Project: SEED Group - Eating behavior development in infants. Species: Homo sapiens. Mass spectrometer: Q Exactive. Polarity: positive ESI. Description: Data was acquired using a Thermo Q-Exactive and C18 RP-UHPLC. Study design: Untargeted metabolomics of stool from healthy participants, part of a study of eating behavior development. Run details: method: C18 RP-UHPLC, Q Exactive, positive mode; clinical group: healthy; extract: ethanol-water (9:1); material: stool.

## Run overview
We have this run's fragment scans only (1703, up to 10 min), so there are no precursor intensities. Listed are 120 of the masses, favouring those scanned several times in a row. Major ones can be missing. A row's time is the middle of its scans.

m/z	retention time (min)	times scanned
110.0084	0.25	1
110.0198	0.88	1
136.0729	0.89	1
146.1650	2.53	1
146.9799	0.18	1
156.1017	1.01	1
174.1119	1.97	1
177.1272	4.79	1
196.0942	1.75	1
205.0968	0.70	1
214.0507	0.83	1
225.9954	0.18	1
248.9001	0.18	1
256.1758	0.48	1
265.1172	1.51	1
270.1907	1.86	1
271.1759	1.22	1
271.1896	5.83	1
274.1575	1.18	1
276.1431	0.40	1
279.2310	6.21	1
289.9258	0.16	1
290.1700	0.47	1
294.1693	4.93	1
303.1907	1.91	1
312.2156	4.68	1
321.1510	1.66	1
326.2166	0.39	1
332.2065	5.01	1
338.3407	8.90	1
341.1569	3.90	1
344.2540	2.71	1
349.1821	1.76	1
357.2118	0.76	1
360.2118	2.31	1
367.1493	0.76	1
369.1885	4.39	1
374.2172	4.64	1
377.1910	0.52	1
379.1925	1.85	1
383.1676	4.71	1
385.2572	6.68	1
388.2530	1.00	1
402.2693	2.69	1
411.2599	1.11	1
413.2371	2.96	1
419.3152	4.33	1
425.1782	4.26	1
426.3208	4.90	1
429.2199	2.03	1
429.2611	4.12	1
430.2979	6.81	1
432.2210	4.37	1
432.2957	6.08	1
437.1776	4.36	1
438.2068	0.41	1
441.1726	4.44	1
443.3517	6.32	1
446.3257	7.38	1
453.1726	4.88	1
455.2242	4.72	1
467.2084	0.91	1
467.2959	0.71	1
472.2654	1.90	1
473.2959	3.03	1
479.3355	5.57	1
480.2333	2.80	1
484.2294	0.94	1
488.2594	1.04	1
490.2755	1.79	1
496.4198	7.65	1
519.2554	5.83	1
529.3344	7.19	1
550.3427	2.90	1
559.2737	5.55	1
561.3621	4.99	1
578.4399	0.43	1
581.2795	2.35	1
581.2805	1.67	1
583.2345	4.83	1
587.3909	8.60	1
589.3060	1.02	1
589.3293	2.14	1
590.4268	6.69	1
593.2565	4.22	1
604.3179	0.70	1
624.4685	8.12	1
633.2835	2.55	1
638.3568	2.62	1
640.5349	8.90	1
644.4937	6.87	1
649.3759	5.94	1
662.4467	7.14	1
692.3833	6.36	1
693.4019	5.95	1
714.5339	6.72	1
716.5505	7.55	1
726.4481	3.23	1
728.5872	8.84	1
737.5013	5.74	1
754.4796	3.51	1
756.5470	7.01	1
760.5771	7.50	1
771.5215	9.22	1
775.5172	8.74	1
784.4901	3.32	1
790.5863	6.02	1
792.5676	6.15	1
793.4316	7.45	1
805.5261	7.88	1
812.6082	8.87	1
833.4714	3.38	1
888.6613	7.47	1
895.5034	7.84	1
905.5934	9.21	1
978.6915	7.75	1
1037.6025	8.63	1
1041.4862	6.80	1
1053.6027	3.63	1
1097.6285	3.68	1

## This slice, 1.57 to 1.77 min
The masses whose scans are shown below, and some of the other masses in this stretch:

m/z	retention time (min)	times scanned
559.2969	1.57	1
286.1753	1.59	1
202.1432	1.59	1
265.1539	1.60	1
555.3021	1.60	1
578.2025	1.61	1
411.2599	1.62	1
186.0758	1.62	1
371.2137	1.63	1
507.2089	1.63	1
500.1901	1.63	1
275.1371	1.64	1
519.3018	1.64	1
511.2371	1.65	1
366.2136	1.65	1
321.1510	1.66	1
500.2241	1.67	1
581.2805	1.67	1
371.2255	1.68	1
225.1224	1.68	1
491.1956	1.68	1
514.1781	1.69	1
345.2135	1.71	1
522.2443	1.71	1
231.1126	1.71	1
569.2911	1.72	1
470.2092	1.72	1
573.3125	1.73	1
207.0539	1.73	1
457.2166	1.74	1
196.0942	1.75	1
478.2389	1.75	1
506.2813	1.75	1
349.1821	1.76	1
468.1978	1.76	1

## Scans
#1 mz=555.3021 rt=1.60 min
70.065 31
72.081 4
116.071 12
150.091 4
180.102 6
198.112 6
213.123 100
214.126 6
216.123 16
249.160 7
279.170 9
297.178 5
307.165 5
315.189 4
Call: Ion formula probably C26H43N4O9+. (p = 0.69).
Peak formulas, by exact mass:
- m/z 70.065 C4H8N+
- m/z 116.071 C5H10NO2+
- m/z 150.091 C9H12NO+
- m/z 180.102 C10H14NO2+
- m/z 198.112 C10H16NO3+
- m/z 213.123 C10H17N2O3+
- m/z 216.123 C10H18NO4+
- m/z 249.160 C14H21N2O2+
- m/z 279.170 C15H23N2O3+
- m/z 307.165 C16H23N2O4+

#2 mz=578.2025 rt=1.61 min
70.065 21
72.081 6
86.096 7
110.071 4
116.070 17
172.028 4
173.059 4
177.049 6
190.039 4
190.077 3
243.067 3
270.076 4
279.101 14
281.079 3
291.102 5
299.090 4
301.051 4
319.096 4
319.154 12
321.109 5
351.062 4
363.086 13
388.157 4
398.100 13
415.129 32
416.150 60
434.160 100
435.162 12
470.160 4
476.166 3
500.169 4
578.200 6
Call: Neutral losses: C6H10O5 to 416.150. Fragments with one fitting formula: 116.070 C5H10NO2+, 86.096 C5H12N+, 72.081 C4H10N+, 70.065 C4H8N+. Commonly read as 70.065 (proline immonium), though other structures fit.

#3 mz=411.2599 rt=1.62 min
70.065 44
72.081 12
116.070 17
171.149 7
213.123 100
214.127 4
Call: [M+H]+ of C20H34N4O5; probably CC(C)C(N)C(=O)NC(C(=O)N1CCCC1C(=O)N1CCCC1C(=O)O)C(C)C or a near isomer. (p = 0.76). Class: Polypeptides.
Peak formulas, by exact mass:
- m/z 70.065 C4H8N+
- m/z 72.081 C4H10N+
- m/z 116.070 C5H10NO2+
- m/z 171.149 C9H19N2O+
- m/z 213.123 C10H17N2O3+

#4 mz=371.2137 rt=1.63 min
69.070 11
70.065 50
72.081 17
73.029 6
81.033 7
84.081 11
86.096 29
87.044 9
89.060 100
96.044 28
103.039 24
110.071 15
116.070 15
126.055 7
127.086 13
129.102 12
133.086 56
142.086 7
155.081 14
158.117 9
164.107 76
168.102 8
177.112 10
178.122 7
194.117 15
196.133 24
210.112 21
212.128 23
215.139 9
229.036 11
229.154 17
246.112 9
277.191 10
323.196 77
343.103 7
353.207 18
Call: Fragments with one fitting formula: 142.086 C7H12NO2+, 126.055 C6H8NO2+, 116.070 C5H10NO2+, 103.039 C4H7O3+, 89.060 C4H9O2+, 87.044 C4H7O2+, 86.096 C5H12N+, 84.081 C5H10N+, 73.029 C3H5O2+, 72.081 C4H10N+, 70.065 C4H8N+, 69.070 C5H9+. Commonly read as 89.060 (polyethylene glycol unit), 86.096 (leucine or isoleucine immonium), 70.065 (proline immonium), though other structures fit.

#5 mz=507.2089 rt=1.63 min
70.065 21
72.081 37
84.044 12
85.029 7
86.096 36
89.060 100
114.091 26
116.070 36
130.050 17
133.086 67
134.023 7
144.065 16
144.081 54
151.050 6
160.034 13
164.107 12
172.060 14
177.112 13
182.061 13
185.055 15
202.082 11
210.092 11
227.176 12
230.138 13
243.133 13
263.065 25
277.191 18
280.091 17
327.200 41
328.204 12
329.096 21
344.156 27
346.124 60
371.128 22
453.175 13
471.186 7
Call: Fragments with one fitting formula: 144.081 C10H10N+, 144.065 C6H10NO3+, 130.050 C5H8NO3+, 116.070 C5H10NO2+, 114.091 C6H12NO+, 89.060 C4H9O2+, 86.096 C5H12N+, 85.029 C4H5O2+, 84.044 C4H6NO+, 72.081 C4H10N+, 70.065 C4H8N+. Commonly read as 89.060 (polyethylene glycol unit), 86.096 (leucine or isoleucine immonium), 70.065 (proline immonium), though other structures fit.

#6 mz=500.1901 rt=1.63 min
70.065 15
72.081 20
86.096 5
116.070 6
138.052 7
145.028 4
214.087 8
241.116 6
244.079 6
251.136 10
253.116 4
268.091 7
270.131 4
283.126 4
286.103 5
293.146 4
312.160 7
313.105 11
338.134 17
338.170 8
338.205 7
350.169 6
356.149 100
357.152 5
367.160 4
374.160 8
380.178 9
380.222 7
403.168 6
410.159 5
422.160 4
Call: Fragments with one fitting formula: 116.070 C5H10NO2+, 86.096 C5H12N+, 72.081 C4H10N+, 70.065 C4H8N+.

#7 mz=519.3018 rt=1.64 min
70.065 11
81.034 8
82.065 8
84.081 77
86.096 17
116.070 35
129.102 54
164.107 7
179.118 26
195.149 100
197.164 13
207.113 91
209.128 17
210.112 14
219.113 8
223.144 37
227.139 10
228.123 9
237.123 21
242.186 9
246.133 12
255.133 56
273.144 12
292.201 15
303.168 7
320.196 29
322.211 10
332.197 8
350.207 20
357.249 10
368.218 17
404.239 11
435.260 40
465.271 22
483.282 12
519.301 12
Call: C23H43N4O9+; most likely C23H42N4O9 as [M+H]+. No structure assigned. (p = 0.79).
Peak formulas, by exact mass:
- m/z 70.065 C4H8N+
- m/z 81.034 C5H5O+
- m/z 82.065 C5H8N+
- m/z 84.081 C5H10N+
- m/z 86.096 C5H12N+
- m/z 116.070 C5H10NO2+
- m/z 129.102 C6H13N2O+
- m/z 164.107 C10H14NO+
- m/z 179.118 C10H15N2O+
- m/z 195.149 C11H19N2O+
- m/z 197.164 C11H21N2O+
- m/z 207.113 C11H15N2O2+
- m/z 209.128 C11H17N2O2+
- m/z 210.112 C11H16NO3+
- m/z 219.113 C12H15N2O2+
- m/z 223.144 C12H19N2O2+
- m/z 227.139 C11H19N2O3+
- m/z 228.123 C11H18NO4+
- m/z 237.123 C12H17N2O3+
- m/z 242.186 C12H24N3O2+
- m/z 246.133 C11H20NO5+
- m/z 255.133 C12H19N2O4+
- m/z 273.144 C12H21N2O5+
- m/z 292.201 C16H26N3O2+
- m/z 322.211 C17H28N3O3+
- m/z 350.207 C20H30O5+•
- m/z 357.249 C17H33N4O4+
- m/z 368.218 C18H30N3O5+
- m/z 404.239 C18H34N3O7+
- m/z 465.271 C23H37N4O6+ (loss of 3 H2O)
- m/z 483.282 C23H39N4O7+ (loss of 2 H2O)
- m/z 519.301 precursor

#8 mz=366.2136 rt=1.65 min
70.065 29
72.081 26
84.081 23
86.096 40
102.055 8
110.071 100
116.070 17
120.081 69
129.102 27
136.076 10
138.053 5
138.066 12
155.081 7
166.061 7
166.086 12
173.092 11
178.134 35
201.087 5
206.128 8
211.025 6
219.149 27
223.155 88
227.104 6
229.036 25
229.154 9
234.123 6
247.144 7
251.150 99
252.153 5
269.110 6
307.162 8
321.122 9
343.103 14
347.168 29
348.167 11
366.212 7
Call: C17H28N5O4+; most likely C17H27N5O4 as [M+H]+. No structure assigned. (p = 0.94). Class: Carboxylic acids and derivatives.
Peak formulas, by exact mass:
- m/z 70.065 C4H8N+
- m/z 72.081 C4H10N+
- m/z 84.081 C5H10N+
- m/z 86.096 C5H12N+
- m/z 102.055 C4H8NO2+
- m/z 110.071 C5H8N3+
- m/z 116.070 C5H10NO2+
- m/z 120.081 C8H10N+
- m/z 129.102 C6H13N2O+
- m/z 136.076 C8H10NO+
- m/z 138.066 C6H8N3O+
- m/z 155.081 C7H11N2O2+
- m/z 166.061 C7H8N3O2+
- m/z 166.086 C9H12NO2+
- m/z 173.092 C7H13N2O3+
- m/z 178.134 C10H16N3+
- m/z 201.087 C8H13N2O4+
- m/z 206.128 C11H16N3O+
- m/z 219.149 C13H19N2O+
- m/z 223.155 C11H19N4O+
- m/z 229.154 C11H21N2O3+
- m/z 234.123 C12H16N3O2+
- m/z 247.144 C14H19N2O2+
- m/z 251.150 C12H19N4O2+
- m/z 366.212 precursor
Structure candidates for C17H27N5O4 [M+H]+, most likely first:
- CCC(C)C(NC(=O)C(N)Cc1cnc[nH]1)C(=O)N1CCCC1C(=O)O (17%)
- CC(C)CC(NC(=O)C(N)Cc1cnc[nH]1)C(=O)N1CCCC1C(=O)O (16%)
- something else (67%)

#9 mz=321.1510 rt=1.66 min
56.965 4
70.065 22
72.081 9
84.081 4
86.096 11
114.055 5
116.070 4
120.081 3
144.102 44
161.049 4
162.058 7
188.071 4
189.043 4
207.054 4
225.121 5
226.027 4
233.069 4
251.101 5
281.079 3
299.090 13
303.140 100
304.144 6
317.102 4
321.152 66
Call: Neutral losses: H2O to 303.140. Fragments with one fitting formula: 86.096 C5H12N+, 72.081 C4H10N+, 70.065 C4H8N+. Commonly read as 70.065 (proline immonium), though other structures fit.

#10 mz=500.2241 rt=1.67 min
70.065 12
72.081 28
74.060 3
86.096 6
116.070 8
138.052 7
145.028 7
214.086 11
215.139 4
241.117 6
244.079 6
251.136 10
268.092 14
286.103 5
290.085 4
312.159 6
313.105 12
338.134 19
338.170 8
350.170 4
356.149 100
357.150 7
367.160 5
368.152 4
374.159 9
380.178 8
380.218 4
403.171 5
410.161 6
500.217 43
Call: Ion formula probably C20H35N3NaO10+. (p = 0.77).
Peak formulas, by exact mass:
- m/z 70.065 C4H8N+
- m/z 72.081 C4H10N+
- m/z 86.096 C5H12N+
- m/z 116.070 C5H10NO2+
- m/z 138.052 C5H9NNaO2+
- m/z 145.028 C9H5O2+
- m/z 214.086 C13H12NO2+
- m/z 244.079 C8H15NNaO6+
- m/z 251.136 C11H20N2NaO3+
- m/z 268.092 C11H14N3O5+
- m/z 286.103 C11H16N3O6+
- m/z 312.159 C19H22NO3+
- m/z 313.105 C18H17O5+
- m/z 368.152 C12H27NNaO10+
- m/z 380.178 C16H27N3NaO6+
- m/z 403.171 C17H27N2O9+ (loss of C3H8NNaO)
- m/z 500.217 precursor
Structure candidates for C20H35N3O10 [M+Na]+, most likely first:
- CC(C)CC(NC(=O)C(CO)NCC(=O)C(O)C(O)C(O)CO)C(=O)N1CCCC1C(=O)O (in silico) (7%)
- CCC(C)C(NC(=O)C(CO)NCC(=O)C(O)C(O)C(O)CO)C(=O)N1CCCC1C(=O)O (in silico) (4%)
- something else (89%)

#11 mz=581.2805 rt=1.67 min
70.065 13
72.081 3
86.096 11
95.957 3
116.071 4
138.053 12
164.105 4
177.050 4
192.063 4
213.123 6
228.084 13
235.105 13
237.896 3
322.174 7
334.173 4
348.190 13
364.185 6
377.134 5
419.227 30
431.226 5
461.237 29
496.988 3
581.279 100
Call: C25H42N4NaO10+; most likely C25H42N4O10 as [M+Na]+. No structure assigned. (p = 0.76).
Peak formulas, by exact mass:
- m/z 70.065 C4H8N+
- m/z 72.081 C4H10N+
- m/z 86.096 C5H12N+
- m/z 116.071 C5H10NO2+
- m/z 138.053 C5H9NNaO2+
- m/z 164.105 C8H15NNaO+
- m/z 177.050 C5H9N2O5+
- m/z 192.063 C8H11NNaO3+
- m/z 213.123 C10H17N2O3+
- m/z 228.084 C8H15NNaO5+
- m/z 235.105 C10H16N2NaO3+
- m/z 322.174 C14H25N3NaO4+
- m/z 334.173 C15H25N3NaO4+
- m/z 377.134 C16H22N2NaO7+
- m/z 581.279 precursor

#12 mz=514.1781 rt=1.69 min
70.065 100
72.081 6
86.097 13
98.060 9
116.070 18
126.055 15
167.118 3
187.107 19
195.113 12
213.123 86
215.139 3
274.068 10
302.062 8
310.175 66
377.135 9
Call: C21H32N5O6S2+; most likely C21H31N5O6S2 as [M+H]+. No structure assigned. (p = 0.72).
Peak formulas, by exact mass:
- m/z 70.065 C4H8N+
- m/z 72.081 C4H10N+
- m/z 86.097 C5H12N+
- m/z 98.060 C5H8NO+
- m/z 116.070 C5H10NO2+
- m/z 126.055 C6H8NO2+
- m/z 187.107 C8H15N2O3+
- m/z 195.113 C10H15N2O2+
- m/z 213.123 C10H17N2O3+
- m/z 310.175 C15H24N3O4+
- m/z 377.135 C19H25N2O2S2+
Structure candidates for C21H31N5O6S2 [M+H]+, most likely first:
- NC1CSSCC(C(=O)N2CCCC2C(=O)N2CCCC2C(=O)N2CCCC2C(=O)O)NC1=O (in silico) (15%)
- something else (85%)

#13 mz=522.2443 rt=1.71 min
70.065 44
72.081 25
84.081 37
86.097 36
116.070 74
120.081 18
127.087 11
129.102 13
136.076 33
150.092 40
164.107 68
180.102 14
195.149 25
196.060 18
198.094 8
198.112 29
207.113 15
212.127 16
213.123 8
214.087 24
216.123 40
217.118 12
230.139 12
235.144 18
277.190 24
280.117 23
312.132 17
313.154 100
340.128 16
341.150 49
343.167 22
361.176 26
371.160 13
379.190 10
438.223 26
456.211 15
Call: Ion formula probably C25H36N3O9+. This ion alone may not settle the call. (p = 0.62).
Peak formulas, by exact mass:
- m/z 70.065 C4H8N+
- m/z 72.081 C4H10N+
- m/z 84.081 C5H10N+
- m/z 86.097 C5H12N+
- m/z 116.070 C5H10NO2+
- m/z 120.081 C8H10N+
- m/z 127.087 C6H11N2O+
- m/z 129.102 C6H13N2O+
- m/z 136.076 C8H10NO+
- m/z 150.092 C9H12NO+
- m/z 164.107 C10H14NO+
- m/z 180.102 C10H14NO2+
- m/z 195.149 C11H19N2O+
- m/z 196.060 C9H10NO4+
- m/z 198.112 C10H16NO3+
- m/z 207.113 C11H15N2O2+
- m/z 212.127 C11H18NO3+
- m/z 213.123 C10H17N2O3+
- m/z 214.087 C13H12NO2+
- m/z 216.123 C10H18NO4+
- m/z 217.118 C9H17N2O4+
- m/z 230.139 C11H20NO4+
- m/z 235.144 C13H19N2O2+
- m/z 277.190 C16H25N2O2+
- m/z 280.117 C14H18NO5+
- m/z 312.132 C17H18N3O3+
- m/z 313.154 C18H21N2O3+
- m/z 340.128 C20H20O5+•
- m/z 341.150 C19H21N2O4+
- m/z 343.167 C19H23N2O4+
- m/z 361.176 C19H25N2O5+
- m/z 371.160 C20H23N2O5+
- m/z 379.190 C24H27O4+
- m/z 438.223 C21H32N3O7+ (loss of C4H4O2)
- m/z 456.211 C24H30N3O6+

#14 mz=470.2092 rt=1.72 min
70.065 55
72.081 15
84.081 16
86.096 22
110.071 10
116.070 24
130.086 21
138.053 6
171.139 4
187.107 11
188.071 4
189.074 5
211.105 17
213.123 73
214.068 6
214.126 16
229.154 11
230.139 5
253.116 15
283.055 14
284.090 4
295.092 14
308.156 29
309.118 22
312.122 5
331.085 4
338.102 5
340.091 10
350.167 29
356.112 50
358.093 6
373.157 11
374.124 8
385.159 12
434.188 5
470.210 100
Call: Ion formula probably C19H33N3NaO9+. This ion alone may not settle the call. (p = 0.54).
Peak formulas, by exact mass:
- m/z 70.065 C4H8N+
- m/z 72.081 C4H10N+
- m/z 84.081 C5H10N+
- m/z 86.096 C5H12N+
- m/z 110.071 C5H8N3+
- m/z 116.070 C5H10NO2+
- m/z 130.086 C6H12NO2+
- m/z 138.053 C5H9NNaO2+
- m/z 171.139 C10H19O2+
- m/z 187.107 C8H15N2O3+
- m/z 188.071 C11H10NO2+
- m/z 211.105 C8H16N2NaO3+
- m/z 213.123 C10H17N2O3+
- m/z 214.068 C7H13NNaO5+
- m/z 229.154 C11H21N2O3+
- m/z 230.139 C11H20NO4+
- m/z 253.116 C10H18N2NaO4+
- m/z 284.090 C16H14NO4+
- m/z 308.156 C13H23N3NaO4+
- m/z 309.118 C12H21O9+
- m/z 350.167 C15H25N3NaO5+
- m/z 373.157 C14H26N2NaO8+ (loss of C5H7NO)
- m/z 470.210 precursor

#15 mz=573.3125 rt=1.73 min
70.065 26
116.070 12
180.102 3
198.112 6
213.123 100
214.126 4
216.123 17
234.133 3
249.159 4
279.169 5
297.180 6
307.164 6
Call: Ion formula probably C26H45N4O10+. (p = 0.88).
Peak formulas, by exact mass:
- m/z 70.065 C4H8N+
- m/z 116.070 C5H10NO2+
- m/z 198.112 C10H16NO3+
- m/z 213.123 C10H17N2O3+
- m/z 216.123 C10H18NO4+
- m/z 279.169 C15H23N2O3+
- m/z 297.180 C15H25N2O4+
- m/z 307.164 C16H23N2O4+

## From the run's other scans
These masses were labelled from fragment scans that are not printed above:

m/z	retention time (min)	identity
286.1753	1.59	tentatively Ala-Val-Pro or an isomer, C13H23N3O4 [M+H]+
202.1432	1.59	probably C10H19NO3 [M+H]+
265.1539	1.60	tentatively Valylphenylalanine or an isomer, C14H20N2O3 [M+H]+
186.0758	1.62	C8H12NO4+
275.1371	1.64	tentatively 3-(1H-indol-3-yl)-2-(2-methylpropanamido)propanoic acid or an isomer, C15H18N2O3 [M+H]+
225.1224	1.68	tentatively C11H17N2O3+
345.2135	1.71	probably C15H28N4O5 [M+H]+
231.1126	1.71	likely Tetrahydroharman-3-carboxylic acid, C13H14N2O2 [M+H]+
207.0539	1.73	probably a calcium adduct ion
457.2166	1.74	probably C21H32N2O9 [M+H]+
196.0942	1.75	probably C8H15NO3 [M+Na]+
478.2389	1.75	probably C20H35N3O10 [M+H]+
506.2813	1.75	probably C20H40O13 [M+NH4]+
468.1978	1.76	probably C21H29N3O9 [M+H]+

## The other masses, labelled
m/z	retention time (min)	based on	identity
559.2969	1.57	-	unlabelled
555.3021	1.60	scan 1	tentatively C26H43N4O9+
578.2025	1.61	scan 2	unlabelled
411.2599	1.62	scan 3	likely CC(C)C(N)C(=O)NC(C(=O)N1CCCC1C(=O)N1CCCC1C(=O)O)C(C)C or an isomer, C20H34N4O5 [M+H]+
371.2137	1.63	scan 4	unlabelled
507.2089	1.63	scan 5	unlabelled
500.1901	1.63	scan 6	unlabelled
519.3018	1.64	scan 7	probably C23H42N4O9 [M+H]+
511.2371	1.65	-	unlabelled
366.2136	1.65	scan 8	probably C17H27N5O4 [M+H]+
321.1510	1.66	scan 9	unlabelled
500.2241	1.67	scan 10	tentatively C20H35N3NaO10+
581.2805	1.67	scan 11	probably C25H42N4O10 [M+Na]+
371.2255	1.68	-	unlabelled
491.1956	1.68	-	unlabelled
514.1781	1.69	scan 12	probably C21H31N5O6S2 [M+H]+
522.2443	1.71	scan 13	tentatively C25H36N3O9+
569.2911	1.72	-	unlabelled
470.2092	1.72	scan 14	tentatively C19H33N3NaO9+
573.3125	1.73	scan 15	tentatively C26H45N4O10+
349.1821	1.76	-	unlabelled